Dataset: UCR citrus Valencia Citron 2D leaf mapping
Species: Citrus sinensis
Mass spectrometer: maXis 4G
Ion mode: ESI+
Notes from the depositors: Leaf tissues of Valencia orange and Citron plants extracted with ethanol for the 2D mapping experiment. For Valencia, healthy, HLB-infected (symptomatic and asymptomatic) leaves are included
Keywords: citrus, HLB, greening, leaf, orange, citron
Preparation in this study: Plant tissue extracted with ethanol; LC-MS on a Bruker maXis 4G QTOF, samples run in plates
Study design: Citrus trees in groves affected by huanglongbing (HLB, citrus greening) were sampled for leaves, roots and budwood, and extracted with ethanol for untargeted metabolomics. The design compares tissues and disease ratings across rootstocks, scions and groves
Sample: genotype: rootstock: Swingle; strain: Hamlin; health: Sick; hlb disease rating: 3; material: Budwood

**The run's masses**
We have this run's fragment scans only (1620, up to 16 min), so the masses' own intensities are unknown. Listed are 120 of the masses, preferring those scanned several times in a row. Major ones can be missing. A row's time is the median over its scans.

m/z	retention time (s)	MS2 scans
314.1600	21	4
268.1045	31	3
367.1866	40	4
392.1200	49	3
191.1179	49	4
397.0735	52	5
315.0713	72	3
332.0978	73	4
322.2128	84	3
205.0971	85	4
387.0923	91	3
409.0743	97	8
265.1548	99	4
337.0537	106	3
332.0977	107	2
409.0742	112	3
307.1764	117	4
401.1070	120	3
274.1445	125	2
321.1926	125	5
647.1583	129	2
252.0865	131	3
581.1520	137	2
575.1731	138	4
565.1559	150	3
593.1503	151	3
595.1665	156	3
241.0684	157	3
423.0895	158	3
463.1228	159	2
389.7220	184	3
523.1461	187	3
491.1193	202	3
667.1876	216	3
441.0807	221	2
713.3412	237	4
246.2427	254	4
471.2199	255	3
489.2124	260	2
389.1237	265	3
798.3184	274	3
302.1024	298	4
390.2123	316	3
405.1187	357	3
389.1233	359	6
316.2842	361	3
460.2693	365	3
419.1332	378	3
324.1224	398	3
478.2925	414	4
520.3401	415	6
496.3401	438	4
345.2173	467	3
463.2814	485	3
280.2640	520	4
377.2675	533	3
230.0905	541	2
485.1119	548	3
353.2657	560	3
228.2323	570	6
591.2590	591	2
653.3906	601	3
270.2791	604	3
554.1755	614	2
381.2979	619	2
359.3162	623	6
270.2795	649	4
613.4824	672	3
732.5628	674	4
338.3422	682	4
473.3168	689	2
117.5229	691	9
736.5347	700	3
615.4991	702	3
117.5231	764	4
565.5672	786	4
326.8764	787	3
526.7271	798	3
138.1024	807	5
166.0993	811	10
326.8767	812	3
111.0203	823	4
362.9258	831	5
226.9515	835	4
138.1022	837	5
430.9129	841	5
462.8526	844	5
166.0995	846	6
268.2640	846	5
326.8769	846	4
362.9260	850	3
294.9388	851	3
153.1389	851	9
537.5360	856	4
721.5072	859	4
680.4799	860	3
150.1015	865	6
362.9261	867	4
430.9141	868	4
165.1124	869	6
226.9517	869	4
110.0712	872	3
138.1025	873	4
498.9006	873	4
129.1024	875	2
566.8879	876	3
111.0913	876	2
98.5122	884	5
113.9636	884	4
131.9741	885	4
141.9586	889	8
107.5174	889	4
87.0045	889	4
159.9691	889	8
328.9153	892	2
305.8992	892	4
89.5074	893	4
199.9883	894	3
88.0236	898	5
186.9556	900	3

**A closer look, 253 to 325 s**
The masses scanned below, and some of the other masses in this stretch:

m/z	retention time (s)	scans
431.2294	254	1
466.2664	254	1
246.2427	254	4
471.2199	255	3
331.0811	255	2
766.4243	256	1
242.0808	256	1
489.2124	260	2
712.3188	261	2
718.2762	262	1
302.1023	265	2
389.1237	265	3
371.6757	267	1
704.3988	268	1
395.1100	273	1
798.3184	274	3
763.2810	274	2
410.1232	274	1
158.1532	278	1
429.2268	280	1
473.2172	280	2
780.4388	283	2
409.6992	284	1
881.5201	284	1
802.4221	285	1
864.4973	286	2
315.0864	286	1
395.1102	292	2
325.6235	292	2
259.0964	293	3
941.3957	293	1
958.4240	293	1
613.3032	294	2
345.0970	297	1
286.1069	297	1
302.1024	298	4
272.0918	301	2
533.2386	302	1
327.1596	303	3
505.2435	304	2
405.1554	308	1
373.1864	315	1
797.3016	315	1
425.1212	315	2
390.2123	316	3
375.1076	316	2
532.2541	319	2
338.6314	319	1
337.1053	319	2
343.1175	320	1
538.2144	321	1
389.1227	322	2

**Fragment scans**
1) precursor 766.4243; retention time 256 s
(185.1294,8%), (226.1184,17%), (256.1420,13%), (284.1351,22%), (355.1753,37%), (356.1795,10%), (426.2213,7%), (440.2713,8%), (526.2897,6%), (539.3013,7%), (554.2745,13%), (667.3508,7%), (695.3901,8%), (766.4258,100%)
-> Ion C38H56N9O8+, likely [M+H]+ of C38H55N9O8; structure open. A better scan would help confirm this. Confidence 0.88.
Assigned peaks:
185.1294 C9H17N2O2+
226.1184 C10H16N3O3+
695.3901 C35H51N8O7+ loss of C3H5NO
766.4258 precursor

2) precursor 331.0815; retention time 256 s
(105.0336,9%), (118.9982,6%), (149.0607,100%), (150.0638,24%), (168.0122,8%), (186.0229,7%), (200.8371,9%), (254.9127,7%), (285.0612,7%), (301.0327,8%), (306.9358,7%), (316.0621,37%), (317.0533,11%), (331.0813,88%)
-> Tentative composition C17H15O7+. Confidence 0.69.
Assigned peaks:
105.0336 C7H5O+
118.9982 C3H3O5+
149.0607 C9H9O2+
301.0327 C15H9O7+ loss of C2H6
331.0813 precursor

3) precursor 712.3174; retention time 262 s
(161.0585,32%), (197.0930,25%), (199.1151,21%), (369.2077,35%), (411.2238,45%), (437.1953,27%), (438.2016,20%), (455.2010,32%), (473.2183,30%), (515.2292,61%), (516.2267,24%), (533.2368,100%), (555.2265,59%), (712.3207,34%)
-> Tentative composition C34H50NO15+. Confidence 0.60.
Assigned peaks:
161.0585 C10H9O2+
369.2077 C23H29O4+
411.2238 C18H35O10+
473.2183 C26H33O8+
533.2368 C28H37O10+
555.2265 C23H39O15+
712.3207 precursor

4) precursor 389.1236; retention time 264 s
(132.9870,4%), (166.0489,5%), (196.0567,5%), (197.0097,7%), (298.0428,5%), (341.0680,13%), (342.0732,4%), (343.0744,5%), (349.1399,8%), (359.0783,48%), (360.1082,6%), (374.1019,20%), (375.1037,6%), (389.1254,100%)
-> Ion C20H21O8+, likely [M+H]+ of C20H20O8; structure open. Confidence 0.85.
Candidates for C20H20O8 [M+H]+, with the chance of each:
0.18 UNII-8YB4C23QVN, COc1ccc(-c2cc(=O)c3c(OC)c(OC)c(O)c(OC)c3o2)cc1OC
0.05 5-Demethylnobiletin, COc1ccc(-c2cc(=O)c3c(O)c(OC)c(OC)c(OC)c3o2)cc1OC
0.77 not listed
Assigned peaks:
197.0097 C8H5O6+
341.0680 C18H13O7+
359.0783 C18H15O8+ loss of C2H6
389.1254 precursor

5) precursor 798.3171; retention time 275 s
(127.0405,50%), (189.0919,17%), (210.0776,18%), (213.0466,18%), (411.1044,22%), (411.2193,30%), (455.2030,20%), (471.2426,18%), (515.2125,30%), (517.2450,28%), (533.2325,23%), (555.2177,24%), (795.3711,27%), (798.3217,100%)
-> Tentative composition C37H52NO18+. Another ion of the same compound would help confirm this. Confidence 0.61.
Assigned peaks:
127.0405 C6H7O3+
189.0919 C12H13O2+
210.0776 C10H12NO4+
455.2030 C26H31O7+
471.2426 C20H39O12+
515.2125 C24H35O12+
798.3217 precursor

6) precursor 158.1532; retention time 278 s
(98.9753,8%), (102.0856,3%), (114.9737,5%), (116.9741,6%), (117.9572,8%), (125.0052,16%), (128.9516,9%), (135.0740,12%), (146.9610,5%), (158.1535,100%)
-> Tentative composition C9H20NO+. A better scan would help confirm this.

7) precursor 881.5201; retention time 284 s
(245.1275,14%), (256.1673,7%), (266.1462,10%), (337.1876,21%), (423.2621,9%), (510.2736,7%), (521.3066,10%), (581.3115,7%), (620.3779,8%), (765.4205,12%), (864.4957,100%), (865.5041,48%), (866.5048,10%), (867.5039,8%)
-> Precursor loses NH3 to 864.4957. Formula: undetermined. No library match.

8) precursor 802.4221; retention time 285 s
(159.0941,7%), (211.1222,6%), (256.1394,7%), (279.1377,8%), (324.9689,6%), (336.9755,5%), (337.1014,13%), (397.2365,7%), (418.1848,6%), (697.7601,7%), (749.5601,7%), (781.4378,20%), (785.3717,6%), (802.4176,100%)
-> Ion C39H57N9NaO8+, likely [M+Na]+ of C39H57N9O8; structure open. Confidence 0.90. Class: Carboxylic acids and derivatives. Another ion of the same compound would help confirm this.

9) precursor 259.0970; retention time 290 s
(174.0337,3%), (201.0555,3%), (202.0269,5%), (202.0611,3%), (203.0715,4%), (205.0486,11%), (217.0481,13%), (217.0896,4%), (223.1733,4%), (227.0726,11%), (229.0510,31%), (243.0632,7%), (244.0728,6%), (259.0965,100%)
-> Ion C15H15O4+, likely [M+H]+ of C15H14O4; structure open. Confidence 0.75.
Assigned peaks:
201.0555 C12H9O3+ loss of C3H6O
203.0715 C12H11O3+ loss of C3H4O
205.0486 C11H9O4+ loss of C4H6
217.0481 C12H9O4+ loss of C3H6
229.0510 C13H9O4+ loss of C2H6
243.0632 C14H11O4+ loss of CH4
259.0965 precursor

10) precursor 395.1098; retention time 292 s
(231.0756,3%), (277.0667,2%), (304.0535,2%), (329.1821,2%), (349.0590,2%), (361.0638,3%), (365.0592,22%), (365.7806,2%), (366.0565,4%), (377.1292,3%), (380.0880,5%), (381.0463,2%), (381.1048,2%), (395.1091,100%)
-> Ion C20H20NaO7+, likely [M+Na]+ of C20H20O7; structure open.

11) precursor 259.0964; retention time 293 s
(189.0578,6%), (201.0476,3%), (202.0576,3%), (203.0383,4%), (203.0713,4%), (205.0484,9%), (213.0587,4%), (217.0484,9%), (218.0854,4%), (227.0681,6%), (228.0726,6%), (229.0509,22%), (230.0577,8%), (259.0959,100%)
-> Ion C15H15O4+, likely [M+H]+ of C15H14O4; structure open.

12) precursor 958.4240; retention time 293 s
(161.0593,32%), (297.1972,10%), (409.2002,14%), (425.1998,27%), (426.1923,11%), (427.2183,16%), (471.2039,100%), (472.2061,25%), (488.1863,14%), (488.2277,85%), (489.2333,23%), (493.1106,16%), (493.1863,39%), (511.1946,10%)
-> Likely Limonin, CC1(C)OC2CC(=O)OCC23C1CC(=O)C1(C)C3CCC2(C)C(c3ccoc3)OC(=O)C3OC321 or a close isomer (C26H30O8, [2M+NH4]+). Another ion of the same compound would help confirm this. Confidence 0.71.
Assigned peaks:
161.0593 C10H9O2+
409.2002 C25H29O5+
426.1923 C24H28NO6+
427.2183 C18H35O11+
488.1863 C32H26NO4+
488.2277 C26H34NO8+
493.1863 C28H29O8+

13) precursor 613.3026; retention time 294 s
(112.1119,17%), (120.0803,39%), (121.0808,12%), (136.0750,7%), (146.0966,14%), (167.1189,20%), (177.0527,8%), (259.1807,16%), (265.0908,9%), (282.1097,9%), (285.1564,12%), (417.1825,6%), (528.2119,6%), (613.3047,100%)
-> Ion C35H41N4O6+, likely [M+H]+ of C35H40N4O6; structure open. Confidence 0.73.
Assigned peaks:
112.1119 C7H14N+
120.0803 C8H10N+
136.0750 C8H10NO+
146.0966 C10H12N+
167.1189 C9H15N2O+
259.1807 C16H23N2O+
265.0908 C11H13N4O4+
282.1097 C12H16N3O5+
285.1564 C12H21N4O4+
528.2119 C30H30N3O6+ loss of C5H11N
613.3047 precursor

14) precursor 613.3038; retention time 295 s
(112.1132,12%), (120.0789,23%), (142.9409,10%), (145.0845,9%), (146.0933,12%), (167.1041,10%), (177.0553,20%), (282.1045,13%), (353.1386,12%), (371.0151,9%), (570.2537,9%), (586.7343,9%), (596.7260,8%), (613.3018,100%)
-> Ion C35H41N4O6+, likely [M+H]+ of C35H40N4O6; structure open. A better scan would help confirm this. Confidence 0.73.
Assigned peaks:
112.1132 C7H14N+
146.0933 C5H12N3O2+
167.1041 C5H15N2O4+
177.0553 C10H9O3+
613.3018 precursor

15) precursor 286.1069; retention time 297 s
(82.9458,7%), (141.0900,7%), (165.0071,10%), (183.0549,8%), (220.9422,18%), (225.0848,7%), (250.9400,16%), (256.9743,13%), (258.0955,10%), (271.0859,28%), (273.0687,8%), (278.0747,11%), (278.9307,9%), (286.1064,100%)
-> Composition C16H16NO4+; not identified further. A better scan would help confirm this.

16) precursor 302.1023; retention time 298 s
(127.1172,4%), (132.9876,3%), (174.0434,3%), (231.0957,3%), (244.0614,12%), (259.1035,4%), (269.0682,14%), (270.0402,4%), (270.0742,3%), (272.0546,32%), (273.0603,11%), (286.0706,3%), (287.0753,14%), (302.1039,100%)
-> Ion C16H16NO5+, likely [M+H]+ of C16H15NO5; structure open. A better scan would help confirm this. Confidence 0.82.
Candidates for C16H15NO5 [M+H]+, with the chance of each:
0.13 Citrusinine I, COc1cc(O)c2c(=O)c3cccc(O)c3n(C)c2c1OC
0.10 1,5-dihydroxy-2,3-dimethoxy-10-methyl-9-acridone, COc1cc2c(c(O)c1OC)c(=O)c1cccc(O)c1n2C
0.05 Citpressine I, COc1cc(O)c2c(=O)c3ccc(O)c(OC)c3n(C)c2c1
0.03 3,5-dihydroxy-1,4-dimethoxy-10-methylacridin-9-one, COc1cc(O)c(OC)c2c1c(=O)c1cccc(O)c1n2C
0.69 not listed
Assigned peaks:
244.0614 C13H10NO4+ loss of C3H6O
272.0546 C14H10NO5+ loss of C2H6
286.0706 C15H12NO5+ loss of CH4
302.1039 precursor

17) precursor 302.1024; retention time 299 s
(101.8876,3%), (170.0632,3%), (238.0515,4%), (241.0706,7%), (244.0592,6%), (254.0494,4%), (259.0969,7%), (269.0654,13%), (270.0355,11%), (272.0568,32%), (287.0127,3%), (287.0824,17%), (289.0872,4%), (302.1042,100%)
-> Ion C16H16NO5+, likely [M+H]+ of C16H15NO5; structure open.

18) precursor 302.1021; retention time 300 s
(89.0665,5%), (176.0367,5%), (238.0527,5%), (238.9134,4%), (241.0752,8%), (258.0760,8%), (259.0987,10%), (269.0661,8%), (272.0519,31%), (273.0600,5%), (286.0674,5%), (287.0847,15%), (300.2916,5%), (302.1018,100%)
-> Ion C16H16NO5+, likely [M+H]+ of C16H15NO5; structure open.

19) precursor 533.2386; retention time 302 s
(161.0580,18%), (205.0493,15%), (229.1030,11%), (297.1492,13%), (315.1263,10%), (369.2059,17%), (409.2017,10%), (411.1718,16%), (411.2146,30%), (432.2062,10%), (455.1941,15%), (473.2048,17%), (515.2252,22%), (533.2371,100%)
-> Ion C28H37O10+, likely [M+H]+ of C28H36O10; structure open. A better scan would help confirm this. Confidence 0.91.
Candidates for C28H36O10 [M+H]+, with the chance of each:
0.25 Nomilinic acid, CC(=O)OC(CC(=O)O)C1(C)C(C(C)(C)O)CC(=O)C2(C)C1CCC1(C)C(c3ccoc3)OC(=O)C3OC312
0.06 CC(=O)OC(C)(C)C1C(=O)CC2(C)C(CCC3(C)C(c4ccoc4)OC(=O)C4OC432)C1(C)C(O)CC(=O)O
0.69 not listed
Assigned peaks:
205.0493 C11H9O4+
229.1030 C18H13+
297.1492 C19H21O3+
315.1263 C11H23O10+
369.2059 C23H29O4+
409.2017 C25H29O5+
411.2146 C25H31O5+
455.1941 C22H31O10+ loss of C6H6
515.2252 C28H35O9+ loss of H2O
533.2371 precursor

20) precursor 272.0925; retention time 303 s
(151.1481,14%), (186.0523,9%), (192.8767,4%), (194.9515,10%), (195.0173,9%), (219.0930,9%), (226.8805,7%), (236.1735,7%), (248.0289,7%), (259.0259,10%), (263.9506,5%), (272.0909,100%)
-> Tentative composition C15H14NO4+. A better scan would help confirm this.

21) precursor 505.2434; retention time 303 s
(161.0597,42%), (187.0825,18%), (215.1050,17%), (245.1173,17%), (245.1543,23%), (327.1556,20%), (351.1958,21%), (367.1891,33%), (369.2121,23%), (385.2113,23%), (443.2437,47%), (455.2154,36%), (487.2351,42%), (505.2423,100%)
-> Tentative composition C27H37O9+. A better scan would help confirm this. Confidence 0.80.
Assigned peaks:
161.0597 C10H9O2+
215.1050 C14H15O2+
245.1173 C15H17O3+
245.1543 C16H21O2+
351.1958 C23H27O3+
367.1891 C23H27O4+
443.2437 C26H35O6+ loss of CH2O3
487.2351 C27H35O8+ loss of H2O
505.2423 precursor

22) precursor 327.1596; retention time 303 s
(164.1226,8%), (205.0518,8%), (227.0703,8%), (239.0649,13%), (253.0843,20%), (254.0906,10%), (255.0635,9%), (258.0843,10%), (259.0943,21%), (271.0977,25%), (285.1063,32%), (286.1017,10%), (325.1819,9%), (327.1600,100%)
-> Ion C20H23O4+, likely [M+H]+ of C20H22O4; structure open.

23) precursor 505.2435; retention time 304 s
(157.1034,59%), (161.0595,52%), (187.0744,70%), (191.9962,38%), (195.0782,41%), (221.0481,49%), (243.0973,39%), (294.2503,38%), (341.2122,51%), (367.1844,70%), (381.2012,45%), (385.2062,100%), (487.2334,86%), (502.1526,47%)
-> Precursor loses H2O to 487.2334. Formula: undetermined. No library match.

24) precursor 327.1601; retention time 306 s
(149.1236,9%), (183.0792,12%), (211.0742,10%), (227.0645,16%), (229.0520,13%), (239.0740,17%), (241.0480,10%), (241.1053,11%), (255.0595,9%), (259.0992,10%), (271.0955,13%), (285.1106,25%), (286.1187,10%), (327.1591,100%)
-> Ion C20H23O4+, likely [M+H]+ of C20H22O4; structure open.

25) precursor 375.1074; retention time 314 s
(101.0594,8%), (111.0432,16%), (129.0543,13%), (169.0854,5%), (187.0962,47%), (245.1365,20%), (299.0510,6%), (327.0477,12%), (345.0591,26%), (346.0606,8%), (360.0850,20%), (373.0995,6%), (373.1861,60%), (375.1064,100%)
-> Ion C19H19O8+, likely [M+H]+ of C19H18O8; structure open.

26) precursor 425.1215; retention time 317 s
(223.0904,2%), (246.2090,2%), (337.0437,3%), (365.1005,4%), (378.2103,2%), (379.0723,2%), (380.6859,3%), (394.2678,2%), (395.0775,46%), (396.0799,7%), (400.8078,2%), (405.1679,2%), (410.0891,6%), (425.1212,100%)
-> Ion C21H22NaO8+, likely [M+Na]+ of C21H22O8; structure open. Confidence 0.87.
Assigned peaks:
365.1005 C19H18NaO6+ loss of C2H4O2
395.0775 C19H16NaO8+ loss of C2H6
425.1212 precursor

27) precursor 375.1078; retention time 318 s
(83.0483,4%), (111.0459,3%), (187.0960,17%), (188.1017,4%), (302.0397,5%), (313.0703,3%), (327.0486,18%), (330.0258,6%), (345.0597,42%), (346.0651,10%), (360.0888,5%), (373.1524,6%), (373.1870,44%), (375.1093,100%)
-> Composition C19H19O8+; not identified further. A better scan would help confirm this.

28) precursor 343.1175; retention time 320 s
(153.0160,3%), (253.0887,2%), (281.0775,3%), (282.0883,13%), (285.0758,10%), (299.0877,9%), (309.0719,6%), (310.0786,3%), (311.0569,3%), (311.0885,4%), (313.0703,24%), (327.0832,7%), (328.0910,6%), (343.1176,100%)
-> Ion C19H19O6+, likely [M+H]+ of C19H18O6; structure open. A better scan would help confirm this. Confidence 0.84.
Assigned peaks:
285.0758 C16H13O5+ loss of C3H6O
313.0703 C17H13O6+ loss of C2H6
343.1176 precursor

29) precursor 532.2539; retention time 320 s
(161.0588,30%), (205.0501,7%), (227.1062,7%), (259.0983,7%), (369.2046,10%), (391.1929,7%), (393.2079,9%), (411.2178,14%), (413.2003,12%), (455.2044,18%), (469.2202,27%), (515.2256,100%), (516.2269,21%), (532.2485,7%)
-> Tentative composition C28H38NO9+. Confidence 0.82.
Candidates for C28H34O9 [M+NH4]+, with the chance of each:
0.14 CC(=O)OC1CC2C(C)(C)OC3CC(=O)OCC32C2CCC3(C)C(c4ccoc4)OC(=O)C4OC43C12C
0.86 not listed
Assigned peaks:
161.0588 C10H9O2+
205.0501 C11H9O4+
227.1062 C15H15O2+
259.0983 C15H15O4+
369.2046 C23H29O4+
393.2079 C25H29O4+
411.2178 C25H31O5+
455.2044 C26H31O7+ loss of C2H7NO2
469.2202 C27H33O7+ loss of CH5NO2
515.2256 C28H35O9+ loss of NH3
532.2485 precursor

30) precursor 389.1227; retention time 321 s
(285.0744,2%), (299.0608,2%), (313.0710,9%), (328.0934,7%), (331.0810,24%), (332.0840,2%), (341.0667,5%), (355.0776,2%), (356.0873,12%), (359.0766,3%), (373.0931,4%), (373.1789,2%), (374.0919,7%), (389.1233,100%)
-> Likely Artemetin, COc1ccc(-c2oc3cc(OC)c(OC)c(O)c3c(=O)c2OC)cc1OC or a close isomer (C20H20O8, [M+H]+). Confidence 0.90. Class: Flavonoids.
Candidates for C20H20O8 [M+H]+, with the chance of each:
0.25 Artemetin, COc1ccc(-c2oc3cc(OC)c(OC)c(O)c3c(=O)c2OC)cc1OC
0.13 Marionol, COc1ccc(-c2oc3cc(OC)c(OC)c(OC)c3c(=O)c2O)cc1OC
0.04 COc1cc(OC)cc(-c2oc3cc(OC)c(O)c(OC)c3c(=O)c2OC)c1
0.04 COc1ccc(-c2oc3c(OC)c(OC)cc(OC)c3c(=O)c2O)cc1OC
0.04 Myricetin 3,7,3',4',5'-O-Methylether, COc1cc(O)c2c(=O)c(OC)c(-c3cc(OC)c(OC)c(OC)c3)oc2c1
0.50 not listed
Assigned peaks:
285.0744 C16H13O5+
313.0710 C17H13O6+ loss of C3H8O2
331.0810 C17H15O7+ loss of C3H6O
341.0667 C18H13O7+
359.0766 C18H15O8+ loss of C2H6
373.0931 C19H17O8+ loss of CH4
389.1233 precursor

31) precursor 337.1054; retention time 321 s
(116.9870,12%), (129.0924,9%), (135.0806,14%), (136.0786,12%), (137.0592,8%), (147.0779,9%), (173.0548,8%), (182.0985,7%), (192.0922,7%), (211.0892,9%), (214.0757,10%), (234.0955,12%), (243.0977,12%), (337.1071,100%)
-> Composition C18H18NaO5+; not identified further. Another ion of the same compound would help confirm this.

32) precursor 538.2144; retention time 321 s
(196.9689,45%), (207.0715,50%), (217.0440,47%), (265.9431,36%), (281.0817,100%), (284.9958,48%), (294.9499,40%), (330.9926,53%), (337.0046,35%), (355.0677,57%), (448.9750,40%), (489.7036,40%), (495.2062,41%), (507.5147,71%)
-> Tentative composition C30H33O9+. The selected precursor is its M+1 isotope peak.

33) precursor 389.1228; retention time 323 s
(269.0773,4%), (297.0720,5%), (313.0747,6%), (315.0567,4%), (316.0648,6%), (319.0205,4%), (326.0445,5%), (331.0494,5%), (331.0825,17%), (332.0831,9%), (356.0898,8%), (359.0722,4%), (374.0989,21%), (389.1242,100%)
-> [M+H]+ of C20H20O8; a weak lead is Artemetin, COc1ccc(-c2oc3cc(OC)c(OC)c(O)c3c(=O)c2OC)cc1OC or something close to it.

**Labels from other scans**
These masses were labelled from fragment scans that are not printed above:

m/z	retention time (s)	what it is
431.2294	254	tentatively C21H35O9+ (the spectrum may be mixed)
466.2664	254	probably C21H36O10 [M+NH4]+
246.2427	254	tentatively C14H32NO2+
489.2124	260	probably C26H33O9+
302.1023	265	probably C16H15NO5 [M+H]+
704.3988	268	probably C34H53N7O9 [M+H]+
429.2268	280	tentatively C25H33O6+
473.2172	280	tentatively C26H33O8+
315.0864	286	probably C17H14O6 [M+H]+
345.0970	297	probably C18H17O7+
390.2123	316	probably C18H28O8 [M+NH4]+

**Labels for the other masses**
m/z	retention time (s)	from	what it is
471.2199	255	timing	probably [M+Na]+ of the molecule that gives 466.2664 (C21H36O10)
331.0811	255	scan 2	tentatively C17H15O7+
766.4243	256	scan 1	probably C38H55N9O8 [M+H]+
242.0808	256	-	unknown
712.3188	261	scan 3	tentatively C34H50NO15+
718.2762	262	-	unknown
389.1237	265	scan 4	probably C20H20O8 [M+H]+
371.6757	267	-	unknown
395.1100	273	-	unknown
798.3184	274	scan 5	tentatively C37H52NO18+
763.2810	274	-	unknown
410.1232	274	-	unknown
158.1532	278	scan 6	tentatively C9H20NO+
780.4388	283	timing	probably [M+H]+ of the molecule that gives 802.4221 (C39H57N9O8)
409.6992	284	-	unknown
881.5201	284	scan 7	unknown
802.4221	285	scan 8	probably C39H57N9O8 [M+Na]+
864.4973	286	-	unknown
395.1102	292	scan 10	probably C20H20O7 [M+Na]+
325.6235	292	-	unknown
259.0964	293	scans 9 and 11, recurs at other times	probably C15H14O4 [M+H]+ (perhaps background, or a peak's tail)
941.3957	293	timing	probably [2M+H]+ of the molecule that gives 958.4240 (likely Limonin or an isomer)
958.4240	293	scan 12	likely Limonin or an isomer, C26H30O8 [2M+NH4]+
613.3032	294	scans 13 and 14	probably C35H40N4O6 [M+H]+
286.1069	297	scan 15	probably C16H16NO4+
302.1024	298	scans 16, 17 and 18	probably C16H15NO5 [M+H]+
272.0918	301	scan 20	tentatively C15H14NO4+
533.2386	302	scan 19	probably C28H36O10 [M+H]+
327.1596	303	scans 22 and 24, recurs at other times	probably C20H22O4 [M+H]+ (perhaps background, or a peak's tail)
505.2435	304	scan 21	tentatively C27H37O9+
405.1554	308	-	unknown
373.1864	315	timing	probably [M+H]+ of the molecule that gives 390.2123 (C18H28O8)
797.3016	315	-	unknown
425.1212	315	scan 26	probably C21H22O8 [M+Na]+
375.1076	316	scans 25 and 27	probably C19H18O8 [M+H]+
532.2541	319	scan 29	tentatively C28H38NO9+
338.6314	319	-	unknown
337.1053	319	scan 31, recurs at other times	probably C18H18NaO5+ (perhaps background, or a peak's tail)
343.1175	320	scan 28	probably C19H18O6 [M+H]+
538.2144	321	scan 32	perhaps an isotope peak of C30H33O9+
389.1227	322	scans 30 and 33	likely Artemetin or an isomer, C20H20O8 [M+H]+

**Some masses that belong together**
- At 254 s, 2 masses probably come from one molecule, C21H36O10: 466.2664 [M+NH4]+ and 471.2199 [M+Na]+.
- At 285 s, 2 masses probably come from one molecule, C39H57N9O8: 802.4221 [M+Na]+ and 780.4388 [M+H]+.
- At 293 s, 2 masses probably come from one molecule, likely Limonin or an isomer (C26H30O8): 958.4240 [2M+NH4]+ and 941.3957 [2M+H]+.
- At 316 s, 2 masses probably come from one molecule, C18H28O8: 390.2123 [M+NH4]+ and 373.1864 [M+H]+.